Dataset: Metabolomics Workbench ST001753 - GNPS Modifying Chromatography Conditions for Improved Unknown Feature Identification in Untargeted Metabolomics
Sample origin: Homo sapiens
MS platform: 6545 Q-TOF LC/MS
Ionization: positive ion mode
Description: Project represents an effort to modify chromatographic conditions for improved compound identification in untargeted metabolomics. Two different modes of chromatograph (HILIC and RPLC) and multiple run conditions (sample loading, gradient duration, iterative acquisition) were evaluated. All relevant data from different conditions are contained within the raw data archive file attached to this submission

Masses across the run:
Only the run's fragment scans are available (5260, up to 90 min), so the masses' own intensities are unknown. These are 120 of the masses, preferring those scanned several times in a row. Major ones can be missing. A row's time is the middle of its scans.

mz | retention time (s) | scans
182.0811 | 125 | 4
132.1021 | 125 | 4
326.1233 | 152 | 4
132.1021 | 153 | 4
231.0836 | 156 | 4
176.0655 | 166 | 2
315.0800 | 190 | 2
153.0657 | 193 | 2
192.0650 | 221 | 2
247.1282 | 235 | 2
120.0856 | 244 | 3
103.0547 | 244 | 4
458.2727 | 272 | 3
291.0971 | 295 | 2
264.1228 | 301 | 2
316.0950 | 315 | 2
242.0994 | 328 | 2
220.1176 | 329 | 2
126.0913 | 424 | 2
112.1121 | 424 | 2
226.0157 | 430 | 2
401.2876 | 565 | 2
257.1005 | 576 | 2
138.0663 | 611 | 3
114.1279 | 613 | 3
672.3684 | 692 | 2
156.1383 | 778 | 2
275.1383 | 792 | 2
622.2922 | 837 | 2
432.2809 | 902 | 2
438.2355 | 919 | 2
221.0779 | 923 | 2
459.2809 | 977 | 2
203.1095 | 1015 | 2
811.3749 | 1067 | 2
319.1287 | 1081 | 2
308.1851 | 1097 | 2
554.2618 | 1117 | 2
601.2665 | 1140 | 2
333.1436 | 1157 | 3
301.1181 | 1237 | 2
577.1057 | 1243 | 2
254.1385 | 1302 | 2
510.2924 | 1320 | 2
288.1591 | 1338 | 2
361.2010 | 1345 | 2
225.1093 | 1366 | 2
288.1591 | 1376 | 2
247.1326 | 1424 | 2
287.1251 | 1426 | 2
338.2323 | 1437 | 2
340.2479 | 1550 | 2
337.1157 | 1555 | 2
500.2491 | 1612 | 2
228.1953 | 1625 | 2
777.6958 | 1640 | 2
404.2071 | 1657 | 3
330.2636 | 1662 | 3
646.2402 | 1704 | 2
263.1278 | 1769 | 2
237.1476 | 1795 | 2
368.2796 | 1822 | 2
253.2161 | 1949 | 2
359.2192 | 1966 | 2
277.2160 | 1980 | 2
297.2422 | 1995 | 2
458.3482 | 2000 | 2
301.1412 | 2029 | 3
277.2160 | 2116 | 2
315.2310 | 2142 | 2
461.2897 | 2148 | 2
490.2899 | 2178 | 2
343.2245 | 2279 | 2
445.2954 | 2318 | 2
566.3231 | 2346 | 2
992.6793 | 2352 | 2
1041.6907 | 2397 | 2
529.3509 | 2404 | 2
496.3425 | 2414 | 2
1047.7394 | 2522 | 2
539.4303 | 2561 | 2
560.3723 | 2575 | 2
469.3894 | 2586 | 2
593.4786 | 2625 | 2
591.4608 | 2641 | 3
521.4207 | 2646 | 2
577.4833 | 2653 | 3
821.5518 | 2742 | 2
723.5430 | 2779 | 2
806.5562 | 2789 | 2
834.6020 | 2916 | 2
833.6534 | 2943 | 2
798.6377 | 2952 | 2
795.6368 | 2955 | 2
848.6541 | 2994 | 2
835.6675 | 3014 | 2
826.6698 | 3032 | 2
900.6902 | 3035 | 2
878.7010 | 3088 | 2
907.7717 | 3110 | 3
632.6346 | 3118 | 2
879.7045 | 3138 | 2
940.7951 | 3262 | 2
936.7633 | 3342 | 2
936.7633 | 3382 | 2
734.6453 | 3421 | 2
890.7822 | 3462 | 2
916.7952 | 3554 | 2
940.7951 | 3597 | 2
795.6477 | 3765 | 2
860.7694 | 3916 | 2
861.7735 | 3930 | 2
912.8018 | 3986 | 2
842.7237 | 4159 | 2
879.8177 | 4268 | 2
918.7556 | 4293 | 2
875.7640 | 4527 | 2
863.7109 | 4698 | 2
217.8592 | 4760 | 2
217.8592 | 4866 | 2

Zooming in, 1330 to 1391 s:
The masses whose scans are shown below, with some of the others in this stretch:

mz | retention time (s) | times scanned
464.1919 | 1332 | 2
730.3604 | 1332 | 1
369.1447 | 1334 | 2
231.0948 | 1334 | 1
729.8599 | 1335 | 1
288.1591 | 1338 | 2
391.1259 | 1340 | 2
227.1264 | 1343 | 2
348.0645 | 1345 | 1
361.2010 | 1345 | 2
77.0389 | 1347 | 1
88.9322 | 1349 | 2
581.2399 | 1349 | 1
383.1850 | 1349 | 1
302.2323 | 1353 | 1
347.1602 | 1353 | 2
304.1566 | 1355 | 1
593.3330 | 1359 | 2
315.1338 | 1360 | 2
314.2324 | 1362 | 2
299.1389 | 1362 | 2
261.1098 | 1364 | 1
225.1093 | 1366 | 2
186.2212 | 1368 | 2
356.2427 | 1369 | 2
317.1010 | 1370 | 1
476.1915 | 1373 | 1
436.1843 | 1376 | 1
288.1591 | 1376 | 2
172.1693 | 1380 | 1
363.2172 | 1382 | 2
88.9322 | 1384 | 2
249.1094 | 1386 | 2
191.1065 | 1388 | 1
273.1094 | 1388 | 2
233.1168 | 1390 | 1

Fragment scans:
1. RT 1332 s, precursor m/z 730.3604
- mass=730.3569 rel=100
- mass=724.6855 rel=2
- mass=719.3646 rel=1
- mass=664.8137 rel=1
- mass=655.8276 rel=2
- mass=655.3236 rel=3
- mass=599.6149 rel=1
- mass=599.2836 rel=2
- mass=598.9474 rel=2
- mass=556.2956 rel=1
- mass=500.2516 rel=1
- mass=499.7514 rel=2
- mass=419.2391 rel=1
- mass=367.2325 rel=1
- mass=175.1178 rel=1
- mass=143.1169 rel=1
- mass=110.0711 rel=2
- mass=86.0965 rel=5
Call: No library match. No formula scored well. Small ions: 110.0711 C5H8N3+, 86.0965 C5H12N+. Possible markers: 110.0711 (histidine immonium), 86.0965 (leucine or isoleucine immonium).

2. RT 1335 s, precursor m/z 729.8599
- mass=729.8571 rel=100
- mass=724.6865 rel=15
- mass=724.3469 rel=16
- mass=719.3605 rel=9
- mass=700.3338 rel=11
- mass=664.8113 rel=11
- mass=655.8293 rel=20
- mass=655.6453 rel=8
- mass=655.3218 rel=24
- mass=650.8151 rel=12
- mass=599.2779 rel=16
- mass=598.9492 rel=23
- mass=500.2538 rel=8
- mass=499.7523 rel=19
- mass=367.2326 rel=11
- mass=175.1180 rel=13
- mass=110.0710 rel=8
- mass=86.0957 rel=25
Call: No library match. No formula scored well. Small ions: 110.0710 C5H8N3+, 86.0957 C5H12N+. Possible markers: 110.0710 (histidine immonium), 86.0957 (leucine or isoleucine immonium).

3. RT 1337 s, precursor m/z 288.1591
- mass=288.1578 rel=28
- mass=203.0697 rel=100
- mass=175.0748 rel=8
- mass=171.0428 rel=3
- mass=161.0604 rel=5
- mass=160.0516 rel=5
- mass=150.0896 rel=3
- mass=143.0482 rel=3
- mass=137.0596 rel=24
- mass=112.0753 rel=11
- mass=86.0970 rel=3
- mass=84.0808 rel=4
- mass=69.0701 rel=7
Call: [M+H]+ of C17H21NO3; best candidate, uncertain: Feruperin, COc1cc(C=CC=CC(=O)N2CCCCC2)ccc1O. Class: Phenols.
Assigned peaks: 69.0701: C5H9+ | 84.0808: C5H10N+ | 112.0753: C6H10NO+ (C11H12O2 lost) | 137.0596: C8H9O2+ (C9H13NO lost) | 175.0748: C11H11O2+ (C6H11NO lost) | 203.0697: C12H11O3+ (C5H11N lost) | 288.1578: C17H22NO3+ precursor
Structure candidates for C17H21NO3 [M+H]+, most likely first: Feruperin, COc1cc(C=CC=CC(=O)N2CCCCC2)ccc1O 0.62 | COc1ccc(C=CC=CC(=O)N2CCCCC2)cc1O (in silico) 0.03 | other 0.35

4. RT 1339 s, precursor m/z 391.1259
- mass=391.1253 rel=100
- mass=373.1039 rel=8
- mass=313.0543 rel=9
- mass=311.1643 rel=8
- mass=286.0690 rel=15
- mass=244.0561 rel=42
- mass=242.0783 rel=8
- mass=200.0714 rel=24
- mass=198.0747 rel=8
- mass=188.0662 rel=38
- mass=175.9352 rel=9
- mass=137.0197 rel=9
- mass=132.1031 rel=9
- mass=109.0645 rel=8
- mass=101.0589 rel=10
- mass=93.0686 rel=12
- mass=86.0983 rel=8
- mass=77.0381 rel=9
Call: The ion is C20H20N2NaO5+. This ion alone may not settle the call.

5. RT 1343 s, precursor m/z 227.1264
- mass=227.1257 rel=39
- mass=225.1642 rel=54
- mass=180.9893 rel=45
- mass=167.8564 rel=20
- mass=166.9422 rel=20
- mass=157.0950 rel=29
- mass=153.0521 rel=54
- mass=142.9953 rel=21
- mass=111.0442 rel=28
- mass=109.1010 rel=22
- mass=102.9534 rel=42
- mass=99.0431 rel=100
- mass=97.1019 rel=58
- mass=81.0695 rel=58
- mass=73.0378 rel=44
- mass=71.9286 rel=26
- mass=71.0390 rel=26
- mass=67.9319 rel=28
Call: Tentative composition C12H19O4+. This spectrum alone may not be enough to confirm it. Some main peaks are unassigned, so the spectrum may be mixed.

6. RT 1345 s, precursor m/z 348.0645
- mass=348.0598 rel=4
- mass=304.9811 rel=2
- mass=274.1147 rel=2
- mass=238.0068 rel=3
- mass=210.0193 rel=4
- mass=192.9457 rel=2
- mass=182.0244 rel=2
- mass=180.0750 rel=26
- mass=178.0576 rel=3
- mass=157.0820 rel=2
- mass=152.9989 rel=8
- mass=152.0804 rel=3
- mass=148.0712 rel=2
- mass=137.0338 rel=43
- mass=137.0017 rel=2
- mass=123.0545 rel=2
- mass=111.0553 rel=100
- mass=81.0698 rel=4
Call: [M+H]+ of C15H13N3O5S; best candidate, uncertain: 5'-Hydroxypiroxicam, CN1C(C(=O)Nc2ccc(O)cn2)=C(O)c2ccccc2S1(=O)=O.
Assigned peaks: 111.0553: C5H7N2O+ | 137.0338: C6H5N2O2+
Structure candidates for C15H13N3O5S [M+H]+, most likely first: 5'-Hydroxypiroxicam, CN1C(C(=O)Nc2ccc(O)cn2)=C(O)c2ccccc2S1(=O)=O 0.54 | CN1C(C(=O)Nc2ncccc2O)=C(O)c2ccccc2S1(=O)=O 0.19 | CN1C(C(=O)N=c2ccccn2O)=C(O)c2ccccc2S1(=O)=O 0.06 | CN1C(C(=O)Nc2cc(=O)cc[nH]2)=C(O)c2ccccc2S1(=O)=O 0.04 | other 0.17

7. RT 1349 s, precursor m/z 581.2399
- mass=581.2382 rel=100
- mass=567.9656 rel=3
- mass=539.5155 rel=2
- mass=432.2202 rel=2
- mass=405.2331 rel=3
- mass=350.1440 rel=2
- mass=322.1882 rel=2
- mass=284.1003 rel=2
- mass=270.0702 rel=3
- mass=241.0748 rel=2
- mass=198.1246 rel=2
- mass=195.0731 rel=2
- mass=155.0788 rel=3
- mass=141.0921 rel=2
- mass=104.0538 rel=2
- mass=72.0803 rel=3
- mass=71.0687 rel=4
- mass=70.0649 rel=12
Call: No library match. No formula scored well. Small ions: 72.0803 C4H10N+, 70.0649 C4H8N+. Possible markers: 70.0649 (proline immonium).

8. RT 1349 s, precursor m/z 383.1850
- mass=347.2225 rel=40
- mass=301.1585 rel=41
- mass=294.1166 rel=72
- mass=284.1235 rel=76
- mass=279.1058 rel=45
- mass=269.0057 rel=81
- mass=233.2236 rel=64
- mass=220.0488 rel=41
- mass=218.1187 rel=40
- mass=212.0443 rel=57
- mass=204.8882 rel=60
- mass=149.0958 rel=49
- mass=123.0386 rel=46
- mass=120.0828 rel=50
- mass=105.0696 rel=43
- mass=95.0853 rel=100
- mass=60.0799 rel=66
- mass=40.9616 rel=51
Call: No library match. No formula scored well. Small ions: 149.0958 C10H13O+, 105.0696 C8H9+, 95.0853 C7H11+, 60.0799 C3H10N+.

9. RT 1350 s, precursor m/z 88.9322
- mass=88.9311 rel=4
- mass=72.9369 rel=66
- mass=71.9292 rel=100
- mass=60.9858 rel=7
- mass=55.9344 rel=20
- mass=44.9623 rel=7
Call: Likely inorganic or metal-containing ion.

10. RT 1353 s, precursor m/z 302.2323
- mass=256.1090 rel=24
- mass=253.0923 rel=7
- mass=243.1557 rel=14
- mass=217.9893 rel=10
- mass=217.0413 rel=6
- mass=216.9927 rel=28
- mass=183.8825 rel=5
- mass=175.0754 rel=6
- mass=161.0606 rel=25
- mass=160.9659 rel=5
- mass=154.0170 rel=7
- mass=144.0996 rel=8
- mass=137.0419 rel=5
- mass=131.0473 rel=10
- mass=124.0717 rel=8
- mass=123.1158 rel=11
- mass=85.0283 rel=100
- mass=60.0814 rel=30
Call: Probably CAR 9:0, C16H31NO4, as [M+H]+.
Assigned peaks: 60.0814: C3H10N+ | 85.0283: C4H5O2+ | 123.1158: C9H15+ (C7H17NO4 lost)

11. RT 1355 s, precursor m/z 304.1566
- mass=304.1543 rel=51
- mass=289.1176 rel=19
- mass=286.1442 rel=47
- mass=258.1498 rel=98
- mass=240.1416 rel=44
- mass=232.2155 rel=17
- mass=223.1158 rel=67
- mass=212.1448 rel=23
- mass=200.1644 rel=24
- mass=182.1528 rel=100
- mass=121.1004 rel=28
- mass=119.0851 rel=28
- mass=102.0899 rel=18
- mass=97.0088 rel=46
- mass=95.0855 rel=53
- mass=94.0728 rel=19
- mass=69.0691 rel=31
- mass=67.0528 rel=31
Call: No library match. No formula scored well. Mass differences fit H2O to 286.1442, CH2O2 to 258.1498. Small ions: 121.1004 C9H13+, 119.0851 C9H11+, 95.0855 C7H11+, 69.0691 C5H9+.

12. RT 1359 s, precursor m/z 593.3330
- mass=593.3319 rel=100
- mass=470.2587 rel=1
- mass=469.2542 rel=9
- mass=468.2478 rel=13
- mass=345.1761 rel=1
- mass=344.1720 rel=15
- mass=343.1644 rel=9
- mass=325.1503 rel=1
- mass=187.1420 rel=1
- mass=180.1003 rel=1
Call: C33H45N4O6+; most likely C33H44N4O6 as [M+H]+. No structure assigned.
Assigned peaks: 325.1503: C14H21N4O5+ | 343.1644: C19H23N2O4+ | 344.1720: C19H24N2O4+• | 468.2478: C26H34N3O5+ (C7H11NO lost) | 469.2542: C26H35N3O5+• | 593.3319: C33H45N4O6+ precursor
Structure candidates for C33H44N4O6 [M+H]+, most likely first: CCC1=C(C)C(Cc2[nH]c(C=C3N=C(CC4NC(=O)C(C)C4CC)C(C)=C3CCC(=O)O)c(CCC(=O)O)c2C)NC1=O (in silico) 0.19 | other 0.81

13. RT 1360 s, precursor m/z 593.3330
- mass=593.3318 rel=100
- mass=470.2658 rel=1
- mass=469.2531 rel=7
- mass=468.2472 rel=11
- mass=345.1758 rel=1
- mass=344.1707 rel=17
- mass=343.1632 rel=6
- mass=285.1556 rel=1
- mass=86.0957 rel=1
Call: C33H45N4O6+; most likely C33H44N4O6 as [M+H]+. No structure assigned.
Assigned peaks: 343.1632: C19H23N2O4+ | 344.1707: C19H24N2O4+• | 468.2472: C26H34N3O5+ (C7H11NO lost) | 593.3318: C33H45N4O6+ precursor
Structure candidates for C33H44N4O6 [M+H]+, most likely first: CCC1=C(C)C(Cc2[nH]c(C=C3N=C(CC4NC(=O)C(C)C4CC)C(C)=C3CCC(=O)O)c(CCC(=O)O)c2C)NC1=O (in silico) 0.16 | other 0.84

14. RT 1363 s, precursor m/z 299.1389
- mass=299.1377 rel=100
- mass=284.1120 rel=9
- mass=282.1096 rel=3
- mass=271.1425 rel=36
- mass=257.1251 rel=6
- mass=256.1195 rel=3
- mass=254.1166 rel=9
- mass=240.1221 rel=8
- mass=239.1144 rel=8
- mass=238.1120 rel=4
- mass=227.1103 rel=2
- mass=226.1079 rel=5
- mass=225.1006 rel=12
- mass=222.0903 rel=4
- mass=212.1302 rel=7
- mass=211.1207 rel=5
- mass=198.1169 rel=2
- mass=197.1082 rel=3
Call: C17H19N2O3+; most likely C17H18N2O3 as [M+H]+. No structure assigned.
Assigned peaks: 212.1302: C14H16N2+• | 222.0903: C15H12NO+ (C2H7NO2 lost) | 225.1006: C14H13N2O+ (C3H6O2 lost) | 254.1166: C16H16NO2+ (CH3NO lost) | 271.1425: C16H19N2O2+ (CO lost) | 299.1377: C17H19N2O3+ precursor

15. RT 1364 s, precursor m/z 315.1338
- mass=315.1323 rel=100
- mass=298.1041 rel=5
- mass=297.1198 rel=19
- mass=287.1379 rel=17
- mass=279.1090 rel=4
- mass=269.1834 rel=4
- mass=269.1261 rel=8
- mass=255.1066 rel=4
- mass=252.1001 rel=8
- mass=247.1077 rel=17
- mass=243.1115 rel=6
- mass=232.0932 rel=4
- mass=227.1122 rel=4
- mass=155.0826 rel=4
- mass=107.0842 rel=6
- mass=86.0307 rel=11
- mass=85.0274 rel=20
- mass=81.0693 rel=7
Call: C17H19N2O4+; most likely C17H18N2O4 as [M+H]+. No structure assigned.

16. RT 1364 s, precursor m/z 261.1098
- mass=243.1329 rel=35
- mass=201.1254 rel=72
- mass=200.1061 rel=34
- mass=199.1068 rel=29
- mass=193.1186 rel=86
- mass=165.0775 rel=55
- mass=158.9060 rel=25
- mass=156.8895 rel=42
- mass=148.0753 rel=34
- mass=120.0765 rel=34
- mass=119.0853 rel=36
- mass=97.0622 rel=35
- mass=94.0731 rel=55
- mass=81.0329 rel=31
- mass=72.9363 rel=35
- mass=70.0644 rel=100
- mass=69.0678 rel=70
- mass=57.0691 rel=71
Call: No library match. No formula scored well. Small ions: 119.0853 C9H11+, 70.0644 C4H8N+, 57.0691 C4H9+. Possible markers: 70.0644 (proline immonium).

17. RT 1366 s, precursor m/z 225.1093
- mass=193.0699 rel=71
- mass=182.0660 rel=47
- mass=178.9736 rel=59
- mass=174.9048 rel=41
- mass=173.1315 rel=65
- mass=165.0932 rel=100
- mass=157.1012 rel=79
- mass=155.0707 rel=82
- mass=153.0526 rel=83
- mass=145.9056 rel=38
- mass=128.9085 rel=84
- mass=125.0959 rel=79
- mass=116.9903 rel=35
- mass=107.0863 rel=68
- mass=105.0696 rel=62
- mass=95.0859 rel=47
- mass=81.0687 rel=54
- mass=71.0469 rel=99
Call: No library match. No formula scored well. Small ions: 125.0959 C8H13O+, 95.0859 C7H11+.

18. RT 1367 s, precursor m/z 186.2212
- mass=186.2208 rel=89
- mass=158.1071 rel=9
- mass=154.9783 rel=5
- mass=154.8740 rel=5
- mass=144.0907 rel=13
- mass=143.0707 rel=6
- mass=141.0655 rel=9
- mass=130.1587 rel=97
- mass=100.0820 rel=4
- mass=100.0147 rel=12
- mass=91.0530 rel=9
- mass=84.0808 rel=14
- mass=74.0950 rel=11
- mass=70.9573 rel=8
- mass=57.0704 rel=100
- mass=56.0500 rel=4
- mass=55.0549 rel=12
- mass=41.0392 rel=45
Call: The ion is C12H28N+. Class: Organonitrogen compounds. This scan alone may not settle the call.
Assigned peaks: 41.0392: C3H5+ | 55.0549: C4H7+ | 57.0704: C4H9+ (C8H19N lost) | 130.1587: C8H20N+ (C4H8 lost) | 186.2208: C12H28N+ precursor

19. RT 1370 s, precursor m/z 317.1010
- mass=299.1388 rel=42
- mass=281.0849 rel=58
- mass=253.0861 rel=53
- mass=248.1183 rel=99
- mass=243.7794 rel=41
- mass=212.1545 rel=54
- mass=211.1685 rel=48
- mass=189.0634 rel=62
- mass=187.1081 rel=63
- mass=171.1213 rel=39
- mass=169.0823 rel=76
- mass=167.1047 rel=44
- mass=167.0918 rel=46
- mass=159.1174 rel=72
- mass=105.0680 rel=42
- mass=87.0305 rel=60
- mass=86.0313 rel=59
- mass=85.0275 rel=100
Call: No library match. No formula scored well. Small ions: 85.0275 C4H5O2+.

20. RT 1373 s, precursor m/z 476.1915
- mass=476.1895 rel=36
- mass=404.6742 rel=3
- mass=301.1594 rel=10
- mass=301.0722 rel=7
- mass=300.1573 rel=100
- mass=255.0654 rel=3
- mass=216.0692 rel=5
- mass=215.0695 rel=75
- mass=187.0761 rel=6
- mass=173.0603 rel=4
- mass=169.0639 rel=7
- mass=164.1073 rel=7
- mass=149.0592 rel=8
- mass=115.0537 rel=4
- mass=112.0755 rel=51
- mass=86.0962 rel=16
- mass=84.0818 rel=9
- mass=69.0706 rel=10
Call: C24H30NO9+; most likely C24H29NO9 as [M+H]+. No structure assigned.
Assigned peaks: 69.0706: C5H9+ | 86.0962: C5H12N+ | 112.0755: C6H10NO+ | 149.0592: C9H9O2+ | 164.1073: C10H14NO+ | 169.0639: C12H9O+ | 215.0695: C13H11O3+ | 300.1573: C18H22NO3+ (C6H8O6 lost) | 476.1895: C24H30NO9+ precursor

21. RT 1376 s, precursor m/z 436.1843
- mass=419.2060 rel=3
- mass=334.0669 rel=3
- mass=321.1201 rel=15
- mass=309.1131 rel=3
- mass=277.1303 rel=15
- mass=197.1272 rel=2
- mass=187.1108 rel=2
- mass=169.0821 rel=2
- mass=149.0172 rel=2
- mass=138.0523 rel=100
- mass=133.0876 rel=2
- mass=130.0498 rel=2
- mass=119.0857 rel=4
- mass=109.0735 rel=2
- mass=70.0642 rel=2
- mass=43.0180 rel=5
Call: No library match. Formula candidates: C17H31N3O8P+ 0.17. Small ions: 43.0180 C2H3O+.

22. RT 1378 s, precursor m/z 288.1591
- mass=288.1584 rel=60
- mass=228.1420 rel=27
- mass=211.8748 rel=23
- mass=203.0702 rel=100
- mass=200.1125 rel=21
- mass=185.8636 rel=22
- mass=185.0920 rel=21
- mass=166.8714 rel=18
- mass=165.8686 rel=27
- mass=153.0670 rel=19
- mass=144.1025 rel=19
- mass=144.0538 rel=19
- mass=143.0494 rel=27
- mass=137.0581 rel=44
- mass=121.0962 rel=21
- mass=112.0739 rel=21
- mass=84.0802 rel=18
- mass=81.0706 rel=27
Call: C17H22NO3+; most likely C17H21NO3 as [M+H]+. No structure assigned. Some main peaks are unassigned, so the spectrum may be mixed.

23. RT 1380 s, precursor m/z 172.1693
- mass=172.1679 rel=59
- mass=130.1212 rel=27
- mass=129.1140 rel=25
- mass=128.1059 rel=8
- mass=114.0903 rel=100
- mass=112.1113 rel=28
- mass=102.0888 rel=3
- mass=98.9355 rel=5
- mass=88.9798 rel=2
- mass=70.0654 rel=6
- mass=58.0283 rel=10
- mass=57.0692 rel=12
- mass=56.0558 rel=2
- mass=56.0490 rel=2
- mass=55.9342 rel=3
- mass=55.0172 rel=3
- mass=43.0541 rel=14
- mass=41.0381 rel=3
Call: [M+H]+ of C10H21NO; best candidate, uncertain: WS-23, CNC(=O)C(C)(C(C)C)C(C)C.
Assigned peaks: 43.0541: C3H7+ (C7H15NO lost) | 57.0692: C4H9+ (C6H13NO lost) | 58.0283: C2H4NO+ (C8H18 lost) | 70.0654: C4H8N+ (C6H14O lost) | 112.1113: C7H14N+ (C3H8O lost) | 114.0903: C6H12NO+ (C4H10 lost) | 128.1059: C7H14NO+ (C3H8 lost) | 172.1679: C10H22NO+ precursor
Structure candidates for C10H21NO [M+H]+, most likely first: WS-23, CNC(=O)C(C)(C(C)C)C(C)C 0.64 | CCC(CC)(C(=O)NC)C(C)C (in silico) 0.03 | other 0.33

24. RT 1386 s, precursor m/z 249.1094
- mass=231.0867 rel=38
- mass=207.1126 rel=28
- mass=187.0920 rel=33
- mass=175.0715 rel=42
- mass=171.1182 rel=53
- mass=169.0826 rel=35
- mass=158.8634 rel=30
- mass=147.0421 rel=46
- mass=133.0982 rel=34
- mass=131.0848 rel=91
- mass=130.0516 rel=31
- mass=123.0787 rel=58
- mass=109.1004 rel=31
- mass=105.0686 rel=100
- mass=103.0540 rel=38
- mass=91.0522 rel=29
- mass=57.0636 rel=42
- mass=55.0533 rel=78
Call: Tentative composition C12H18NaO4+.

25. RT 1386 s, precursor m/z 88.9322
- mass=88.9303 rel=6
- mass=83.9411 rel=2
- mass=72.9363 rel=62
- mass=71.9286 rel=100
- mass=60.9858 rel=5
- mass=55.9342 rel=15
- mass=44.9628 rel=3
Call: Likely inorganic or metal-containing ion.

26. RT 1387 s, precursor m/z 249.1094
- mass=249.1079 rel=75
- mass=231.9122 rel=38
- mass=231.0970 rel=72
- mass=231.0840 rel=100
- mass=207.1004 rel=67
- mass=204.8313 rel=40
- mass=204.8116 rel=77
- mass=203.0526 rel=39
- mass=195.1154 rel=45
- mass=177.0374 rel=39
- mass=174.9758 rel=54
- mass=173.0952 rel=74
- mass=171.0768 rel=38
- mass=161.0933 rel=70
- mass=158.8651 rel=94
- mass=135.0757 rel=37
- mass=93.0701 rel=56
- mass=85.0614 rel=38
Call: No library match. No formula scored well. Small ions: 93.0701 C7H9+.

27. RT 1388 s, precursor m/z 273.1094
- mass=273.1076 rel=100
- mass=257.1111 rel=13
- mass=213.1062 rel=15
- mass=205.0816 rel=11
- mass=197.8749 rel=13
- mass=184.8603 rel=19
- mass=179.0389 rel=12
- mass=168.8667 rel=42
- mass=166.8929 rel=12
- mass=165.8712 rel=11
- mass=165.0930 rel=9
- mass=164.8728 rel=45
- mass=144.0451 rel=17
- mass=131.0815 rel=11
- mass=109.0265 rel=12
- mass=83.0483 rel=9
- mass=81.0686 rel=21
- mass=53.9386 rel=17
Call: The ion is C14H18NaO4+. This ion alone may not settle the call. Some main peaks are unassigned, so the spectrum may be mixed.

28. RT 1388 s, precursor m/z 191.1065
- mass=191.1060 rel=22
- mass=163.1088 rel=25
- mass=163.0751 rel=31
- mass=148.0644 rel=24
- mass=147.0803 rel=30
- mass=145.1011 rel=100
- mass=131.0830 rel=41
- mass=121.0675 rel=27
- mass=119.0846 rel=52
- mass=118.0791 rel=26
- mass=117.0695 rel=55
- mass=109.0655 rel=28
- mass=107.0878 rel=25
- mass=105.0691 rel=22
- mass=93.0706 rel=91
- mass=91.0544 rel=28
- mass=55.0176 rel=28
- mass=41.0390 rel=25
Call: C12H15O2+; most likely C12H14O2 as [M+H]+. No structure assigned.
Assigned peaks: 41.0390: C3H5+ (C9H10O2 lost) | 55.0176: C3H3O+ (C9H12O lost) | 91.0544: C7H7+ (C5H8O2 lost) | 93.0706: C7H9+ (C5H6O2 lost) | 105.0691: C8H9+ (C4H6O2 lost) | 109.0655: C7H9O+ (C5H6O lost) | 117.0695: C9H9+ (C3H6O2 lost) | 119.0846: C9H11+ (C3H4O2 lost) | 145.1011: C11H13+ (CH2O2 lost) | 147.0803: C10H11O+ (C2H4O lost) | 163.0751: C10H11O2+ (C2H4 lost) | 191.1060: C12H15O2+ precursor
Structure candidates for C12H14O2 [M+H]+, most likely first: Ligustilide, CCCC=C1OC(=O)C2=C1CCC=C2 0.47 | CCC=Cc1oc(O)c2c1CCC=C2 0.04 | other 0.49

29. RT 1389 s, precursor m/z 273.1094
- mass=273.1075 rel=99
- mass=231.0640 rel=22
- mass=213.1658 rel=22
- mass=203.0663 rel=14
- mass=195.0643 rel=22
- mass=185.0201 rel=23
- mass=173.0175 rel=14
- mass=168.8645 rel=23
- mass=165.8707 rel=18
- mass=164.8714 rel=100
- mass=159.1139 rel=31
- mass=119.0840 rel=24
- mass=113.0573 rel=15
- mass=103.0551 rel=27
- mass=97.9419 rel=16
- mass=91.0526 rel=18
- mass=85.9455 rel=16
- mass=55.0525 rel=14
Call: The ion is C14H18NaO4+. This ion alone may not settle the call.

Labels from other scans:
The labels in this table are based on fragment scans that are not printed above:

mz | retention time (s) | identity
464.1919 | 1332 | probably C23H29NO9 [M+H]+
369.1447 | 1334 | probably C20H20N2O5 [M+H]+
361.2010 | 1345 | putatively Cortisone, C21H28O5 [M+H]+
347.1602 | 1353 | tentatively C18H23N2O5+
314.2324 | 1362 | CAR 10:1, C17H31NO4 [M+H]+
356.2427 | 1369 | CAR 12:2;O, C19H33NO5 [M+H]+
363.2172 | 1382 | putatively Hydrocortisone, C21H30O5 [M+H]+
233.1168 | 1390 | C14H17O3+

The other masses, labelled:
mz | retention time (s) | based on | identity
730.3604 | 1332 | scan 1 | unknown
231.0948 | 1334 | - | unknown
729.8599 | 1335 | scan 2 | unknown
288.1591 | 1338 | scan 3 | tentatively Feruperin, C17H21NO3 [M+H]+
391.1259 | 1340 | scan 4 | probably C20H20N2NaO5+
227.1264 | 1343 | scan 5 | tentatively C12H19O4+ (the spectrum may be mixed)
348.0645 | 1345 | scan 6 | tentatively 5'-Hydroxypiroxicam, C15H13N3O5S [M+H]+
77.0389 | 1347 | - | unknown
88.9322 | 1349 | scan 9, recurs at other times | probably an inorganic or metal-containing ion (perhaps background, or a peak's tail)
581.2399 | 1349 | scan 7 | unknown
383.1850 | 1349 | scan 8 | unknown
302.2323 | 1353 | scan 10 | likely CAR 9:0, C16H31NO4 [M+H]+
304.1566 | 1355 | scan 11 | unknown
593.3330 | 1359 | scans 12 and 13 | probably C33H44N4O6 [M+H]+
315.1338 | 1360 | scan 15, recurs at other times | probably C17H18N2O4 [M+H]+ (perhaps background, or a peak's tail)
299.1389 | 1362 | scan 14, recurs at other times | probably C17H18N2O3 [M+H]+ (perhaps background, or a peak's tail)
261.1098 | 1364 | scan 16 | unknown
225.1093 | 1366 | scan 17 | unknown
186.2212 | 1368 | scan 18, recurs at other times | probably C12H28N+ (perhaps background, or a peak's tail)
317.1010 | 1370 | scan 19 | unknown
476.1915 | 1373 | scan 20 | probably C24H29NO9 [M+H]+
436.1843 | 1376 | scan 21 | unknown
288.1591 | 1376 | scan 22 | probably C17H21NO3 [M+H]+ (the spectrum may be mixed)
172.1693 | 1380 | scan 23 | tentatively WS-23, C10H21NO [M+H]+, usually a lab contaminant
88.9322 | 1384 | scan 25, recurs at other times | probably an inorganic or metal-containing ion (perhaps background, or a peak's tail)
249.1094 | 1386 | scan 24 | tentatively C12H18NaO4+
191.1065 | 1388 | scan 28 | probably C12H14O2 [M+H]+
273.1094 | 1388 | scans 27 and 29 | probably C14H18NaO4+ (the spectrum may be mixed)